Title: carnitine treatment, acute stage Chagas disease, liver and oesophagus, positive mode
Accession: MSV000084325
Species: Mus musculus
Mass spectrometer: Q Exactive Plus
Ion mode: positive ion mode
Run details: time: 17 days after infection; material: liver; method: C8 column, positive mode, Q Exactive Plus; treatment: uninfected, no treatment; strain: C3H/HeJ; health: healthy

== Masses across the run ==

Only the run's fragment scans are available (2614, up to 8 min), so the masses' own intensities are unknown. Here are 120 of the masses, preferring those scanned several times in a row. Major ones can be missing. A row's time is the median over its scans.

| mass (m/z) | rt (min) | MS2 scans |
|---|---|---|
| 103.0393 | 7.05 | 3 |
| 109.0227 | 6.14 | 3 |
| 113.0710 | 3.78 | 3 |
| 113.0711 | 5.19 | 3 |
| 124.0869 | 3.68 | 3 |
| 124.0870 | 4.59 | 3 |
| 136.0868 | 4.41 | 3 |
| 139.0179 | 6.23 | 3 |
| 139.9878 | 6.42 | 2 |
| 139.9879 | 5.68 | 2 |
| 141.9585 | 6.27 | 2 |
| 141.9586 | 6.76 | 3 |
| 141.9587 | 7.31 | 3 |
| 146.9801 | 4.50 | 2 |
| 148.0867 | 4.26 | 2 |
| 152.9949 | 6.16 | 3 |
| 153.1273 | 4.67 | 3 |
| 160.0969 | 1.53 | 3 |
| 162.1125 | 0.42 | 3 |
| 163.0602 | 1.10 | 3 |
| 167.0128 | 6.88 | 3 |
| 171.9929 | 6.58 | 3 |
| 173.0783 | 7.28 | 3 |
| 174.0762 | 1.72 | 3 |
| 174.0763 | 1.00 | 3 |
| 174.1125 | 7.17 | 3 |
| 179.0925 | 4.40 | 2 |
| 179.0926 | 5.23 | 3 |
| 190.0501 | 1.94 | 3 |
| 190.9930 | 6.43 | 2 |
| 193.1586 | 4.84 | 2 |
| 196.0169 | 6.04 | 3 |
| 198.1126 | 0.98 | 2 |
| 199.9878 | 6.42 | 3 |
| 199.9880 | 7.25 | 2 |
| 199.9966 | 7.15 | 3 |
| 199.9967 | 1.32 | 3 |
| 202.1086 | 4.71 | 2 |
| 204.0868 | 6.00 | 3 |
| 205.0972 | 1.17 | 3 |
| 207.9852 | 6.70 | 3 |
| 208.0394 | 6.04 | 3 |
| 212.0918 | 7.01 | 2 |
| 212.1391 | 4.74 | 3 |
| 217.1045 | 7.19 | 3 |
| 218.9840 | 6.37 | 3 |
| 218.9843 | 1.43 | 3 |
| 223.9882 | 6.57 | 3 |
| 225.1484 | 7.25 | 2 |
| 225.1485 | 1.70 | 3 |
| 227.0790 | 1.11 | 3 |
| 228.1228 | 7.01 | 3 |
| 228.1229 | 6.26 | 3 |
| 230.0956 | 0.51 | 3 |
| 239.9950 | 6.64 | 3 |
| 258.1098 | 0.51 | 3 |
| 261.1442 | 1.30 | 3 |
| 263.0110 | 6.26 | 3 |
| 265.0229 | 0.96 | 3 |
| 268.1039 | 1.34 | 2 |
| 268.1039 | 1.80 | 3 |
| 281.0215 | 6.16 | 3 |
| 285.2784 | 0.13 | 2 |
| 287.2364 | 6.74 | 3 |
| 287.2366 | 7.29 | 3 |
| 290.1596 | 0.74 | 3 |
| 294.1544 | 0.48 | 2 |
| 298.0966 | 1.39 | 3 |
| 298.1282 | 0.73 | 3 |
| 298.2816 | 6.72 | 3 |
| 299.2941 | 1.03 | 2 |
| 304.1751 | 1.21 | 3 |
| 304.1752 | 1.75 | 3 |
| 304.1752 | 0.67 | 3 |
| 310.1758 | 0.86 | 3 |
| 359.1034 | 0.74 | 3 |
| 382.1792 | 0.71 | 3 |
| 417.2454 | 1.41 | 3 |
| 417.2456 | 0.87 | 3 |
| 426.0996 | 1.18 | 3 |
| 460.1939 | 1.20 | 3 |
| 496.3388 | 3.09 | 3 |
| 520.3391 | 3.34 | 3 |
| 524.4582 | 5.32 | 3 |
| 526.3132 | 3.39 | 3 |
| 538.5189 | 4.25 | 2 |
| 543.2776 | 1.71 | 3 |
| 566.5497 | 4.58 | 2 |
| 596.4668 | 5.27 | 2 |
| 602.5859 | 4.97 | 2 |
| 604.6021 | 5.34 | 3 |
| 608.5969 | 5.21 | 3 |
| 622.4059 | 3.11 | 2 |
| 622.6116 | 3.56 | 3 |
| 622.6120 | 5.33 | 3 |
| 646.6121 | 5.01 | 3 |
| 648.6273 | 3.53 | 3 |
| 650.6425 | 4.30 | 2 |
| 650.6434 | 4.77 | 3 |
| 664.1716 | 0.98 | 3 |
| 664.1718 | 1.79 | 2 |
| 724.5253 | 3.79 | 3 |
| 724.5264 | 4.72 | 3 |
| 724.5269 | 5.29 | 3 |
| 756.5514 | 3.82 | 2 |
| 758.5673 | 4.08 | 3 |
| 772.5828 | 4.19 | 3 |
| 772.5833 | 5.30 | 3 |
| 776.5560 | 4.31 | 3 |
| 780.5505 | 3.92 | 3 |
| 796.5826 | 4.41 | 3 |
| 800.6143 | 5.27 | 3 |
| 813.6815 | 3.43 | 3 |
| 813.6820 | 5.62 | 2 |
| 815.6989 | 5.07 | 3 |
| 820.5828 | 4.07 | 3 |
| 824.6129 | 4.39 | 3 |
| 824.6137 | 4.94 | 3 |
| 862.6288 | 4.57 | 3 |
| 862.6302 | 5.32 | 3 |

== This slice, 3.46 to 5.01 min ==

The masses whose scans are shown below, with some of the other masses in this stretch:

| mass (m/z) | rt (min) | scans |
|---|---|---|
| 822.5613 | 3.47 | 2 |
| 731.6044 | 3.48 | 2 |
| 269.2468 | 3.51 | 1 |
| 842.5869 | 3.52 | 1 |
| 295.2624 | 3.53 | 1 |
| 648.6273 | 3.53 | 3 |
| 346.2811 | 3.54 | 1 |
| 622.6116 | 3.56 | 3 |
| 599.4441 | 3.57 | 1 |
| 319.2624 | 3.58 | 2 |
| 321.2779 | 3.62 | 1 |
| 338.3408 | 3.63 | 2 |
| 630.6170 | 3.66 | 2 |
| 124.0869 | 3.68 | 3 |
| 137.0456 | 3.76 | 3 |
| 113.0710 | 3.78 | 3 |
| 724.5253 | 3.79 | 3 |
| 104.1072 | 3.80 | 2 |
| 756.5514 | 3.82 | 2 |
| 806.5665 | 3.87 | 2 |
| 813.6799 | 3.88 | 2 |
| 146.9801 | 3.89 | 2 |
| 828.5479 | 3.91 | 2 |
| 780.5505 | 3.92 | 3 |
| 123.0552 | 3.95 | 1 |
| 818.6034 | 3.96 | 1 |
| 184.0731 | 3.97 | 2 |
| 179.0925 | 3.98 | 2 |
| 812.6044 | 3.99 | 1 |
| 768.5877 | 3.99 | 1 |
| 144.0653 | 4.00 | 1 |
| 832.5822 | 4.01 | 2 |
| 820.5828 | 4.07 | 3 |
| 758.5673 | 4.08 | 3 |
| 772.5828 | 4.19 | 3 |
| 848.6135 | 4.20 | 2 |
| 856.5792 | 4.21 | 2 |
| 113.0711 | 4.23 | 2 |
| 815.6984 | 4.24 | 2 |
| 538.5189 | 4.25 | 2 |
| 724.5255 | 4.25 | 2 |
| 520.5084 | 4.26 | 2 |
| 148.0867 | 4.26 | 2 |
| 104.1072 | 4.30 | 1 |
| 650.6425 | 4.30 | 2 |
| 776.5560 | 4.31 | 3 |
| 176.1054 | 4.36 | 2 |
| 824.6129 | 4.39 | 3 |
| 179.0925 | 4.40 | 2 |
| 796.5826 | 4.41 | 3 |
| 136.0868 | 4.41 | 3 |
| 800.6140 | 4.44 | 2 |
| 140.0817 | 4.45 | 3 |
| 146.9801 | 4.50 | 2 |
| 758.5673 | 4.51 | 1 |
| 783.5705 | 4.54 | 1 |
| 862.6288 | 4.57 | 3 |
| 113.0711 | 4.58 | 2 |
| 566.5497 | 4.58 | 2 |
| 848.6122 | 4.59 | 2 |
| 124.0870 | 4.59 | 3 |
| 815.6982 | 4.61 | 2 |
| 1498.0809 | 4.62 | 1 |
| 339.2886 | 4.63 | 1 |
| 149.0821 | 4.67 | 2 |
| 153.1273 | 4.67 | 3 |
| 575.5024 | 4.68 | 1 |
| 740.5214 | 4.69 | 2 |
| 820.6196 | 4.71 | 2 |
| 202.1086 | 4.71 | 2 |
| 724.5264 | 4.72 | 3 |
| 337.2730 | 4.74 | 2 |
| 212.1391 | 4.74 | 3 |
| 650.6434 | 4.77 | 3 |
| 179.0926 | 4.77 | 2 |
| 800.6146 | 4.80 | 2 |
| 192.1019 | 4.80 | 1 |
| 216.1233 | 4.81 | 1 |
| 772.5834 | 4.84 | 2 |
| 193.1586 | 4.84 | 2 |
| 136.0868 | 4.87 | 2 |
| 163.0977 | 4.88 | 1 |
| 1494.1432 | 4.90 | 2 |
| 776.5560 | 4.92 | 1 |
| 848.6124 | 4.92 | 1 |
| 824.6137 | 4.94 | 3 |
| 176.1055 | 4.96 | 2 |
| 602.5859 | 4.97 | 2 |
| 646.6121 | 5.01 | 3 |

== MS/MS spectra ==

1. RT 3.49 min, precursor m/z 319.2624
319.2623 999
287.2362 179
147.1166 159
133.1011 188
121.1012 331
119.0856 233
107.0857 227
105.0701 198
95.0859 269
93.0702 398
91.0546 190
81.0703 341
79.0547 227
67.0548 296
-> Ion formula C21H35O2+; adduct and structure open. Confidence 1.00.
Peaks: 319.2623 = C21H35O2+ (precursor) | 287.2362 = C20H31O+ | 147.1166 = C11H15+ | 133.1011 = C10H13+ | 121.1012 = C9H13+ | 119.0856 = C9H11+ | 107.0857 = C8H11+ | 105.0701 = C8H9+ | 95.0859 = C7H11+ | 93.0702 = C7H9+ | 91.0546 = C7H7+ | 81.0703 = C6H9+ | 79.0547 = C6H7+ | 67.0548 = C5H7+

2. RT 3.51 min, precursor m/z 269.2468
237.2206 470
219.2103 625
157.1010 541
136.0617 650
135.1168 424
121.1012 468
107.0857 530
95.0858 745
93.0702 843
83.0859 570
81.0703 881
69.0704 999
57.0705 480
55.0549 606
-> Ion formula C17H33O2+; adduct and structure open. Confidence 1.00.
Peaks: 237.2206 = C16H29O+ | 219.2103 = C16H27+ | 135.1168 = C10H15+ | 121.1012 = C9H13+ | 107.0857 = C8H11+ | 95.0858 = C7H11+ | 93.0702 = C7H9+ | 83.0859 = C6H11+ | 81.0703 = C6H9+ | 69.0704 = C5H9+ | 57.0705 = C4H9+ | 55.0549 = C4H7+

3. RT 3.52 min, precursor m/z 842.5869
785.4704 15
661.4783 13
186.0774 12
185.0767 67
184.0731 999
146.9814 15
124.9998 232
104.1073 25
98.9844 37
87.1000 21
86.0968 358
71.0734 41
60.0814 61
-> A weak lead: PC 38:4;O2, C46H84NO10P, [M+H]+. Confidence 0.69.
Peaks: 184.0731 = C5H15NO4P+ | 124.9998 = C2H6O4P+ | 86.0968 = C5H12N+ | 60.0814 = C3H10N+

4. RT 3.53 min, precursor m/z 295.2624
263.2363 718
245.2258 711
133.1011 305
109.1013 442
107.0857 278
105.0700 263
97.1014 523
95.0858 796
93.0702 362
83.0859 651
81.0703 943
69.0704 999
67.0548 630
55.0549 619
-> A weak lead: FA 18:1;O methyl ester, C19H36O3, [M+H-H2O]+. Confidence 0.66.
Peaks: 263.2363 = C18H31O+ | 245.2258 = C18H29+ | 133.1011 = C10H13+ | 109.1013 = C8H13+ | 107.0857 = C8H11+ | 105.0700 = C8H9+ | 97.1014 = C7H13+ | 95.0858 = C7H11+ | 93.0702 = C7H9+ | 83.0859 = C6H11+ | 81.0703 = C6H9+ | 69.0704 = C5H9+ | 67.0548 = C5H7+ | 55.0549 = C4H7+

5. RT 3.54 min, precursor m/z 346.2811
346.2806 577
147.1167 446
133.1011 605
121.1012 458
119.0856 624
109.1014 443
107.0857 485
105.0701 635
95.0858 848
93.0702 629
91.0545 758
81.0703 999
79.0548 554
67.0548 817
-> Tentative composition C23H37O2+. The selected precursor is its M+1 isotope peak. Confidence 0.59.

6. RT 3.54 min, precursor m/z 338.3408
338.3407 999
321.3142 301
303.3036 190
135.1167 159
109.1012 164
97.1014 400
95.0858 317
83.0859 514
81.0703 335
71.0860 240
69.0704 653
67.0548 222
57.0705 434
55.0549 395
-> Ion C22H44NO+, likely [M+H]+ of C22H43NO; structure open. Confidence 0.93.
Peaks: 338.3407 = C22H44NO+ (precursor) | 321.3142 = C22H41O+ | 303.3036 = C22H39+ | 135.1167 = C10H15+ | 109.1012 = C8H13+ | 97.1014 = C7H13+ | 95.0858 = C7H11+ | 83.0859 = C6H11+ | 81.0703 = C6H9+ | 71.0860 = C5H11+ | 69.0704 = C5H9+ | 67.0548 = C5H7+ | 57.0705 = C4H9+ | 55.0549 = C4H7+

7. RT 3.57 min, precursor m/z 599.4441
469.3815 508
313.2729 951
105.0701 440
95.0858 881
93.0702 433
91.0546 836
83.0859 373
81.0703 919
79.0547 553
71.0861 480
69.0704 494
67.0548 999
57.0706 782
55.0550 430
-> Ion C33H63N2O5S+, likely [M+H]+ of C33H62N2O5S; structure open. A better scan would help confirm this. Confidence 0.83.
Ranked candidates for C33H62N2O5S [M+H]+: CCCCCCCCC=CCCCCCCCCCCCC(=O)SCCNC(=O)CCNC(=O)C(O)C(C)(C)CO (in silico) 0.15 | other 0.85
Peaks: 313.2729 = C19H37O3+ | 105.0701 = C8H9+ | 95.0858 = C7H11+ | 93.0702 = C7H9+ | 91.0546 = C7H7+ | 83.0859 = C6H11+ | 81.0703 = C6H9+ | 79.0547 = C6H7+ | 71.0861 = C5H11+ | 69.0704 = C5H9+ | 67.0548 = C5H7+ | 57.0706 = C4H9+ | 55.0550 = C4H7+

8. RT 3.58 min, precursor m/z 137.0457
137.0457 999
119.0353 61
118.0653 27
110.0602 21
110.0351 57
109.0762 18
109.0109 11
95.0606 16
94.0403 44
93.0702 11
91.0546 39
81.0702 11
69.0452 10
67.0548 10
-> Tentatively Hypoxanthine, Oc1ncnc2nc[nH]c12 (C5H4N4O, [M+H]+).

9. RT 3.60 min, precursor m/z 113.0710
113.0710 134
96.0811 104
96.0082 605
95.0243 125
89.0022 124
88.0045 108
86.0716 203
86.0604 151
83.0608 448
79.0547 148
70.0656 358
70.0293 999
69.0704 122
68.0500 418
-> Ion C5H9N2O+, likely [M+H]+ of C5H8N2O; structure open. Confidence 0.83.
Peaks: 113.0710 = C5H9N2O+ (precursor) | 86.0604 = C4H8NO+ | 83.0608 = C4H7N2+ | 70.0656 = C4H8N+ | 70.0293 = C3H4NO+ | 68.0500 = C4H6N+

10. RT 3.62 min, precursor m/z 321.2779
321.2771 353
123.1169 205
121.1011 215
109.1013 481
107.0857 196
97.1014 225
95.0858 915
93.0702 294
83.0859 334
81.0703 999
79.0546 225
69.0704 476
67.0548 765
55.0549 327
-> Ion formula C21H37O2+; adduct and structure open. Confidence 1.00.
Peaks: 321.2771 = C21H37O2+ (precursor) | 123.1169 = C9H15+ | 121.1011 = C9H13+ | 109.1013 = C8H13+ | 107.0857 = C8H11+ | 97.1014 = C7H13+ | 95.0858 = C7H11+ | 93.0702 = C7H9+ | 83.0859 = C6H11+ | 81.0703 = C6H9+ | 79.0546 = C6H7+ | 69.0704 = C5H9+ | 67.0548 = C5H7+ | 55.0549 = C4H7+

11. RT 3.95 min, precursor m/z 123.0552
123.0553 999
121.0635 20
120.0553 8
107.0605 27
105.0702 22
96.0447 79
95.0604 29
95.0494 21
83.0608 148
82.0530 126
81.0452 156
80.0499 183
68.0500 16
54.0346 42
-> Ion C6H7N2O+, likely [M+H]+ of C6H6N2O; structure open. Confidence 0.96.
Ranked candidates for C6H6N2O [M+H]+: Nicotinamide, NC(=O)c1cccnc1 0.27 | Isonicotinamide, NC(=O)c1ccncc1 0.05 | other 0.68
Peaks: 123.0553 = C6H7N2O+ (precursor) | 96.0447 = C5H6NO+ | 95.0604 = C5H7N2+ | 81.0452 = C4H5N2+ | 80.0499 = C5H6N+ | 68.0500 = C4H6N+ | 54.0346 = C3H4N+

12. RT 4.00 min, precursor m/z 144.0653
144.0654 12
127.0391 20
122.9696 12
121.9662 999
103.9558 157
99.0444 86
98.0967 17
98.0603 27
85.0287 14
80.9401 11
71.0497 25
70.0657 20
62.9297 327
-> Tentative composition C6H10NO3+. Another ion of the same compound would help confirm this. Much of the strong signal is not assigned to this ion.

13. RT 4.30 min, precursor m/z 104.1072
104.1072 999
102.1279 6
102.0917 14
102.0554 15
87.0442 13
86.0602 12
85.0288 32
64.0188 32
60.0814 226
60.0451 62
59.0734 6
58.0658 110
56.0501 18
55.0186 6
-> Choline, C[N+](C)(C)CCO; C5H14NO, [M]+. No standard was run. Confidence 0.91.
Ranked candidates for C5H14NO [M]+: Choline, C[N+](C)(C)CCO 0.91 | other 0.09
Peaks: 104.1072 = C5H14NO+ (precursor) | 60.0814 = C3H10N+ protonated trimethylamine | 60.0451 = C2H6NO+ | 58.0658 = C3H8N+ dimethyliminium | 56.0501 = C3H6N+

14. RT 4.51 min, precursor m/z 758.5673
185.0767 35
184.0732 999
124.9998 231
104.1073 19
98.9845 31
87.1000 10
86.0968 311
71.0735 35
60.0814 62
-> PC 34:2, C42H80NO8P, [M+H]+; phosphatidylcholine by its class-specific fragments.
Peaks: 184.0732 = C5H15NO4P+ | 124.9998 = C2H6O4P+ | 86.0968 = C5H12N+ | 60.0814 = C3H10N+

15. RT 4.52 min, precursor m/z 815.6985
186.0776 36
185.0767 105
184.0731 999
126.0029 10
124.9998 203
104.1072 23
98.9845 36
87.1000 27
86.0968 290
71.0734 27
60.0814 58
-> SM 42:1;O2, C47H95N2O6P, [M+H]+; sphingomyelin by its class-specific fragments.
Peaks: 184.0731 = C5H15NO4P+ | 124.9998 = C2H6O4P+ | 86.0968 = C5H12N+ | 60.0814 = C3H10N+

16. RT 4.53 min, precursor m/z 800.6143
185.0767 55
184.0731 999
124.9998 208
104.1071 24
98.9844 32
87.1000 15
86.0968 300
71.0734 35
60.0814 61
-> Ion formula C45H87NO8P+; adduct and structure open. Confidence 1.00.
Peaks: 184.0731 = C5H15NO4P+ | 124.9998 = C2H6O4P+ | 86.0968 = C5H12N+ | 60.0814 = C3H10N+

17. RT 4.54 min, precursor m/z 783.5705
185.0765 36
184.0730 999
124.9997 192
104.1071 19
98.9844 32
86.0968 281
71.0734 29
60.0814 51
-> Tentative composition C42H82NNaO8P+. The selected precursor is its M+1 isotope peak. Confidence 0.75.

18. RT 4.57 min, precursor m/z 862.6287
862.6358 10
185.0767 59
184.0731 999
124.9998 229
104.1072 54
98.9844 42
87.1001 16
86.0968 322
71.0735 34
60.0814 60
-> PC 42:6, C50H88NO8P, [M+H]+; phosphatidylcholine by its class-specific fragments.
Peaks: 862.6358 = C50H89NO8P+ (precursor) | 184.0731 = C5H15NO4P+ | 124.9998 = C2H6O4P+ | 104.1072 = C5H14NO+ | 98.9844 = H4O4P+ | 86.0968 = C5H12N+ | 60.0814 = C3H10N+

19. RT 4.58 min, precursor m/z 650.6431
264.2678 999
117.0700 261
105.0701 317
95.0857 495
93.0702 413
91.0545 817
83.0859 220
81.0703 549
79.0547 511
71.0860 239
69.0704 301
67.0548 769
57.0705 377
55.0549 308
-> Level 3: Cer 18:1;O2/24:0 | C42H83NO3 | [M+H]+.
Peaks: 264.2678 = C18H34N+ | 117.0700 = C9H9+ | 105.0701 = C8H9+ | 95.0857 = C7H11+ | 93.0702 = C7H9+ | 91.0545 = C7H7+ | 83.0859 = C6H11+ | 81.0703 = C6H9+ | 79.0547 = C6H7+ | 71.0860 = C5H11+ | 69.0704 = C5H9+ | 67.0548 = C5H7+ | 57.0705 = C4H9+ | 55.0549 = C4H7+

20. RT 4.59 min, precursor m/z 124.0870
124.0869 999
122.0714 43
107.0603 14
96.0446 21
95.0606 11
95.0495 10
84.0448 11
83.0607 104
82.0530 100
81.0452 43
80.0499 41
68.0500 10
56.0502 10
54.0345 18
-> Ion formula C6H10N3+; adduct and structure open. Confidence 1.00.
Peaks: 124.0869 = C6H10N3+ (precursor) | 107.0603 = C6H7N2+ | 95.0606 = C5H7N2+ | 83.0607 = C4H7N2+ | 81.0452 = C4H5N2+ | 80.0499 = C5H6N+ | 68.0500 = C4H6N+ | 56.0502 = C3H6N+ | 54.0345 = C3H4N+

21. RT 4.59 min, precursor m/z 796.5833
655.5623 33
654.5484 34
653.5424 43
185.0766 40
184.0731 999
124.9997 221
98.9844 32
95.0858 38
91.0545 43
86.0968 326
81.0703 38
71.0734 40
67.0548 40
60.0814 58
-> Ion formula C45H83NO8P+; adduct and structure open. Confidence 0.94.
Peaks: 184.0731 = C5H15NO4P+ | 124.9997 = C2H6O4P+ | 91.0545 = C7H7+ | 86.0968 = C5H12N+ | 67.0548 = C5H7+ | 60.0814 = C3H10N+

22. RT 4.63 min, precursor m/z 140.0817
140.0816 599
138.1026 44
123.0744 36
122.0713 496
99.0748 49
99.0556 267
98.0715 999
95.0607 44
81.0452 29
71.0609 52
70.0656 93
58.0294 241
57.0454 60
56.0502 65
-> Ion formula C6H10N3O+; adduct and structure open. Confidence 0.99.
Peaks: 140.0816 = C6H10N3O+ (precursor) | 122.0713 = C6H8N3+ | 99.0556 = C4H7N2O+ | 98.0715 = C4H8N3+ | 95.0607 = C5H7N2+ | 71.0609 = C3H7N2+ | 70.0656 = C4H8N+ | 58.0294 = C2H4NO+ | 57.0454 = C2H5N2+ | 56.0502 = C3H6N+

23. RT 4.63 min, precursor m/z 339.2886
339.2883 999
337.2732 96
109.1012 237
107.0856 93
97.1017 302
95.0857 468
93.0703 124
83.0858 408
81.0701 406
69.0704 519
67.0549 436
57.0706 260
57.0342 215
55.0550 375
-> Ion formula C21H39O3+; adduct and structure open. Confidence 1.00.
Peaks: 339.2883 = C21H39O3+ (precursor) | 109.1012 = C8H13+ | 107.0856 = C8H11+ | 97.1017 = C7H13+ | 95.0857 = C7H11+ | 93.0703 = C7H9+ | 83.0858 = C6H11+ | 81.0701 = C6H9+ | 69.0704 = C5H9+ | 67.0549 = C5H7+ | 57.0706 = C4H9+ | 57.0342 = C3H5O+ | 55.0550 = C4H7+

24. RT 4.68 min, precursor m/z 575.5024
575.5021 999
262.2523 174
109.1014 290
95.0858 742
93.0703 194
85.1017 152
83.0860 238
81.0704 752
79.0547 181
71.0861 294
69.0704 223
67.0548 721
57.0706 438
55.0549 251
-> Ion formula C37H67O4+; adduct and structure open. Confidence 1.00. Class: Glycerolipids.
Peaks: 575.5021 = C37H67O4+ (precursor) | 109.1014 = C8H13+ | 95.0858 = C7H11+ | 93.0703 = C7H9+ | 85.1017 = C6H13+ | 83.0860 = C6H11+ | 81.0704 = C6H9+ | 79.0547 = C6H7+ | 71.0861 = C5H11+ | 69.0704 = C5H9+ | 67.0548 = C5H7+ | 57.0706 = C4H9+ | 55.0549 = C4H7+

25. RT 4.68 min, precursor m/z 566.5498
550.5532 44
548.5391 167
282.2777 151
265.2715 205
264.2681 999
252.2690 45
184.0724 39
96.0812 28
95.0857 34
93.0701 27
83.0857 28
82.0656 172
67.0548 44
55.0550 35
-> [M+H]+ of Cer 18:1;O2/18:0, C36H71NO3 (rule-based lipid annotation).
Peaks: 548.5391 = C36H70NO2+ | 264.2681 = C18H34N+ | 252.2690 = C17H34N+ | 82.0656 = C5H8N+ | 67.0548 = C5H7+

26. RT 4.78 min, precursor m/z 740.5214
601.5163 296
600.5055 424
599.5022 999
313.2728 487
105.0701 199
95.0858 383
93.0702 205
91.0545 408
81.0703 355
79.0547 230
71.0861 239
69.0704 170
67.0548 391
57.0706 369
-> phosphatidylethanolamine; PE 36:4; C41H74NO8P; [M+H]+. Sum composition; the individual chains are not resolved.
Peaks: 599.5022 = C39H67O4+ | 313.2728 = C19H37O3+ | 105.0701 = C8H9+ | 95.0858 = C7H11+ | 93.0702 = C7H9+ | 91.0545 = C7H7+ | 81.0703 = C6H9+ | 79.0547 = C6H7+ | 71.0861 = C5H11+ | 69.0704 = C5H9+ | 67.0548 = C5H7+ | 57.0706 = C4H9+

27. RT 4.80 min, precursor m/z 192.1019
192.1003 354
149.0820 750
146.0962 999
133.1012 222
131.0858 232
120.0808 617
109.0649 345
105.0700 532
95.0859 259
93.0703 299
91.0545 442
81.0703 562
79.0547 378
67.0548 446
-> Ion formula C11H14NO2+; adduct and structure open. Confidence 0.99.
Peaks: 192.1003 = C11H14NO2+ (precursor) | 146.0962 = C10H12N+ | 133.1012 = C10H13+ | 131.0858 = C10H11+ | 120.0808 = C8H10N+ | 109.0649 = C7H9O+ | 105.0700 = C8H9+ | 95.0859 = C7H11+ | 93.0703 = C7H9+ | 91.0545 = C7H7+ | 81.0703 = C6H9+ | 79.0547 = C6H7+ | 67.0548 = C5H7+

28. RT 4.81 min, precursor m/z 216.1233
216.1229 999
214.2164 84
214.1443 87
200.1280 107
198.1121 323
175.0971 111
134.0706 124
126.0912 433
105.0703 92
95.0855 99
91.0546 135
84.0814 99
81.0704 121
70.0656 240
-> Tentative composition C10H18NO4+. Confidence 0.59.
Peaks: 216.1229 = C10H18NO4+ (precursor) | 198.1121 = C10H16NO3+ | 175.0971 = C8H15O4+ | 126.0912 = C7H12NO+ | 105.0703 = C8H9+ | 95.0855 = C7H11+ | 91.0546 = C7H7+ | 84.0814 = C5H10N+ | 81.0704 = C6H9+ | 70.0656 = C4H8N+

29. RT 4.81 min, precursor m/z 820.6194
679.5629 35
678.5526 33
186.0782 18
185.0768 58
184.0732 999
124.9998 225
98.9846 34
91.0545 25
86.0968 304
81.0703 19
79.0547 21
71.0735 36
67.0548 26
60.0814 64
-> ether phosphatidylcholine; PC O-40:6; C48H86NO7P; [M+H]+.
Peaks: 184.0732 = C5H15NO4P+ | 124.9998 = C2H6O4P+ | 86.0968 = C5H12N+ | 60.0814 = C3H10N+

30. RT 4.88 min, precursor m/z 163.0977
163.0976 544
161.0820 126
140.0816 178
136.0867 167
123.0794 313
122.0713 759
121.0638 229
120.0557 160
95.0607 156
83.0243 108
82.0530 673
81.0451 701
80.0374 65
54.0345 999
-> Ion formula C8H11N4+; adduct and structure open. Confidence 1.00.
Peaks: 163.0976 = C8H11N4+ (precursor) | 136.0867 = C7H10N3+ | 123.0794 = C6H9N3+• | 122.0713 = C6H8N3+ | 121.0638 = C6H7N3+• | 120.0557 = C6H6N3+ | 95.0607 = C5H7N2+ | 81.0451 = C4H5N2+ | 54.0345 = C3H4N+

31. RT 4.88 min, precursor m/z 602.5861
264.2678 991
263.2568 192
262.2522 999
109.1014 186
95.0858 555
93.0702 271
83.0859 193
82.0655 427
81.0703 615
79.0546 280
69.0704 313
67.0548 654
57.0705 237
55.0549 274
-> Cer 40:2;O2, C40H77NO3, [M+H-H2O]+; ceramide by its class-specific fragments.
Peaks: 264.2678 = C18H34N+ | 262.2522 = C18H32N+ | 109.1014 = C8H13+ | 95.0858 = C7H11+ | 93.0702 = C7H9+ | 83.0859 = C6H11+ | 82.0655 = C5H8N+ | 81.0703 = C6H9+ | 79.0546 = C6H7+ | 69.0704 = C5H9+ | 67.0548 = C5H7+ | 57.0705 = C4H9+ | 55.0549 = C4H7+

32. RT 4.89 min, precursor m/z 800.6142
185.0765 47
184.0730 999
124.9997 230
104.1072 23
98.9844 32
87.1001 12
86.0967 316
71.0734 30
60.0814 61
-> Ion formula C45H87NO8P+; adduct and structure open. Confidence 1.00.
Peaks: 184.0730 = C5H15NO4P+ | 124.9997 = C2H6O4P+ | 86.0967 = C5H12N+ | 60.0814 = C3H10N+

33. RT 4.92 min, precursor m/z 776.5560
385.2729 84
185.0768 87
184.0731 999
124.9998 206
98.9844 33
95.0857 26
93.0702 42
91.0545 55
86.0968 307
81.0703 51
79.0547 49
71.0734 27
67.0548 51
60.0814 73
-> Ion formula C45H79NO7P+; adduct and structure open. Confidence 0.98.
Peaks: 184.0731 = C5H15NO4P+ | 124.9998 = C2H6O4P+ | 93.0702 = C7H9+ | 91.0545 = C7H7+ | 86.0968 = C5H12N+ | 81.0703 = C6H9+ | 79.0547 = C6H7+ | 67.0548 = C5H7+ | 60.0814 = C3H10N+

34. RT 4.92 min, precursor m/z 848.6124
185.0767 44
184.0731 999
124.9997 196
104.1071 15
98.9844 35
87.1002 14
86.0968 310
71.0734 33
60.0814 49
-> Ion formula C49H87NO8P+; adduct and structure open. Confidence 0.99.
Peaks: 184.0731 = C5H15NO4P+ | 124.9997 = C2H6O4P+ | 86.0968 = C5H12N+ | 60.0814 = C3H10N+

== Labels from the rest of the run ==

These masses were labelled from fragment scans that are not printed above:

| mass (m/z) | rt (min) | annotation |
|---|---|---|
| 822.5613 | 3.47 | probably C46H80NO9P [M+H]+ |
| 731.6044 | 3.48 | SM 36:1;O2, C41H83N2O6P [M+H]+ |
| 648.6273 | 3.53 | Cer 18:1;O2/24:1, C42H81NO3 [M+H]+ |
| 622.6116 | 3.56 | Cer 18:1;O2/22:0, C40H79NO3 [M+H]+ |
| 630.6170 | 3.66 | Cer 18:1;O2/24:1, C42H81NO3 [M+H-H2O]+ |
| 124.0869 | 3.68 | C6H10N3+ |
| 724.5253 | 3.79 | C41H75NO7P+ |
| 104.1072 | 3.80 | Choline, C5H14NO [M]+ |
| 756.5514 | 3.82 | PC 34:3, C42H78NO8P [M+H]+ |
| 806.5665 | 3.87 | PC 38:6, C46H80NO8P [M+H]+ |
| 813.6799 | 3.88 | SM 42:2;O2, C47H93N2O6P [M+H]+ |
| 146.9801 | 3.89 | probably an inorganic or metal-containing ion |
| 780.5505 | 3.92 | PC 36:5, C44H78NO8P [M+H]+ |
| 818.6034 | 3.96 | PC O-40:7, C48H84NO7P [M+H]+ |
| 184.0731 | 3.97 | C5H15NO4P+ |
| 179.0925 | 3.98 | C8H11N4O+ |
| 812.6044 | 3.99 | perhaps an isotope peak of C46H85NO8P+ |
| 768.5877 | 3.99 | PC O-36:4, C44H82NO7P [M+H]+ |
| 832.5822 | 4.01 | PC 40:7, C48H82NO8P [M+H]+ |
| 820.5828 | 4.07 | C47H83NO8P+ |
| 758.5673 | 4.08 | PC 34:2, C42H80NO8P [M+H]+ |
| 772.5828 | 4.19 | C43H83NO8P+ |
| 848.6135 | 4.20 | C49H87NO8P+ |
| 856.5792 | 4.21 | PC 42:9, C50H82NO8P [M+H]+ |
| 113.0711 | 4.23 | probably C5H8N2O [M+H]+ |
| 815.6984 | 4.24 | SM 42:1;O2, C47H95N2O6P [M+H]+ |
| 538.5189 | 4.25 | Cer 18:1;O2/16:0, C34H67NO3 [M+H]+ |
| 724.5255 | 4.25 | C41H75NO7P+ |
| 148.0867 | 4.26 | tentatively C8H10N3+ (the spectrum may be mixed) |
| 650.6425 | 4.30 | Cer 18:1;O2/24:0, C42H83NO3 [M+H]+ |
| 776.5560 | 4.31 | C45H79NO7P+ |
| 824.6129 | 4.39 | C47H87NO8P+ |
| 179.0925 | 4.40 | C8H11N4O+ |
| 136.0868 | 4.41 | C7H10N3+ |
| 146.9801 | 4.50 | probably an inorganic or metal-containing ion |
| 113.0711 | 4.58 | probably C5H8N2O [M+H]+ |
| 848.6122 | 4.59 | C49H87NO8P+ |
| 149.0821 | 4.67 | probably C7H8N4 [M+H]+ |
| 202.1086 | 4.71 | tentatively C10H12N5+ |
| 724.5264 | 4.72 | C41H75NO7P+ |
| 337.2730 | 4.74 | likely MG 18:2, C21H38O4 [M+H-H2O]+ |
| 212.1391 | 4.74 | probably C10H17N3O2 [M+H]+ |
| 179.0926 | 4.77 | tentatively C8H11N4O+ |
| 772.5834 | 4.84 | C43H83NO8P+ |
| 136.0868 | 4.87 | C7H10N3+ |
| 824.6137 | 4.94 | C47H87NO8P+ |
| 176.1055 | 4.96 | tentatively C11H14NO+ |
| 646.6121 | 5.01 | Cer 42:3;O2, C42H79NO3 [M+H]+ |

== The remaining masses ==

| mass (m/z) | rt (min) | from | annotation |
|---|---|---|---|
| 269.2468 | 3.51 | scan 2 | C17H33O2+ |
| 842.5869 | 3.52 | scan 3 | tentatively PC 38:4;O2, C46H84NO10P [M+H]+ |
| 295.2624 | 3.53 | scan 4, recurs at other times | tentatively FA 18:1;O methyl ester, C19H36O3 [M+H-H2O]+ (perhaps background, or a peak's tail) |
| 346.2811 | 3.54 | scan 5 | perhaps an isotope peak of C23H37O2+ |
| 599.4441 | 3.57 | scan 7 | probably C33H62N2O5S [M+H]+ |
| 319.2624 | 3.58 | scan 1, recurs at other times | C21H35O2+ (perhaps background, or a peak's tail) |
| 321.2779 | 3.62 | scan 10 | C21H37O2+ |
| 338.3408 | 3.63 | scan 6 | probably C22H43NO [M+H]+ |
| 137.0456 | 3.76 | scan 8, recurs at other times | tentatively Hypoxanthine, C5H4N4O [M+H]+ (perhaps background, or a peak's tail) |
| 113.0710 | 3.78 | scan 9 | probably C5H8N2O [M+H]+ |
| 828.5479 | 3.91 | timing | probably [M+Na]+ of the molecule that gives 806.5665 (PC 38:6) |
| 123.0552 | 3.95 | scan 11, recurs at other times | probably C6H6N2O [M+H]+ (perhaps background, or a peak's tail) |
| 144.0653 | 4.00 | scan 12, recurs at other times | tentatively C6H10NO3+ (the spectrum may be mixed) (perhaps background, or a peak's tail) |
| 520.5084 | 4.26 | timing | probably [M+H-H2O]+ of the molecule that gives 538.5189 (Cer 18:1;O2/16:0) |
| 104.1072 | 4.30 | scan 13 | Choline, C5H14NO [M]+ |
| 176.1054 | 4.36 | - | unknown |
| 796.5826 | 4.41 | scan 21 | C45H83NO8P+ |
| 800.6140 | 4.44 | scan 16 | C45H87NO8P+ |
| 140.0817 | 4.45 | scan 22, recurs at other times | C6H10N3O+ (perhaps background, or a peak's tail) |
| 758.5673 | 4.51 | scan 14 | PC 34:2, C42H80NO8P [M+H]+ |
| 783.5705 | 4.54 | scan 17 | perhaps an isotope peak of C42H82NNaO8P+ |
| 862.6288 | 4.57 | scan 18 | PC 42:6, C50H88NO8P [M+H]+ |
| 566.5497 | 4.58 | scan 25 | Cer 18:1;O2/18:0, C36H71NO3 [M+H]+ |
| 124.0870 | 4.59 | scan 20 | C6H10N3+ |
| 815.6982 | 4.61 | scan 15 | SM 42:1;O2, C47H95N2O6P [M+H]+ |
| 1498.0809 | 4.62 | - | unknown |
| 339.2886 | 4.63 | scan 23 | C21H39O3+ |
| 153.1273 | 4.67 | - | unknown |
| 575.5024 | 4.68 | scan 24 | C37H67O4+ |
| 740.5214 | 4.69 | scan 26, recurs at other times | PE 36:4, C41H74NO8P [M+H]+ (perhaps background, or a peak's tail) |
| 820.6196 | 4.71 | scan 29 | PC O-40:6, C48H86NO7P [M+H]+ |
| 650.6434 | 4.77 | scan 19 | Cer 18:1;O2/24:0, C42H83NO3 [M+H]+ |
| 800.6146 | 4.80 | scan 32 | C45H87NO8P+ |
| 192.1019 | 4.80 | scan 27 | C11H14NO2+ |
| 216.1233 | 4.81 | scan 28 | tentatively C10H18NO4+ |
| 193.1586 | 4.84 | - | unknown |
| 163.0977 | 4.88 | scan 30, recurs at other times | C8H11N4+ (perhaps background, or a peak's tail) |
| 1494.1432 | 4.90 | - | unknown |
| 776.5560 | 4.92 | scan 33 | C45H79NO7P+ |
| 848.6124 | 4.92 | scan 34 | C49H87NO8P+ |
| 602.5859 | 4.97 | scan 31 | Cer 40:2;O2, C40H77NO3 [M+H-H2O]+ |

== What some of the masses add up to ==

- At 3.87 min, 2 masses probably come from one molecule, PC 38:6 (C46H80NO8P): 806.5665 [M+H]+ and 828.5479 [M+Na]+.
- At 4.25 min, 2 masses probably come from one molecule, Cer 18:1;O2/16:0 (C34H67NO3): 538.5189 [M+H]+ and 520.5084 [M+H-H2O]+.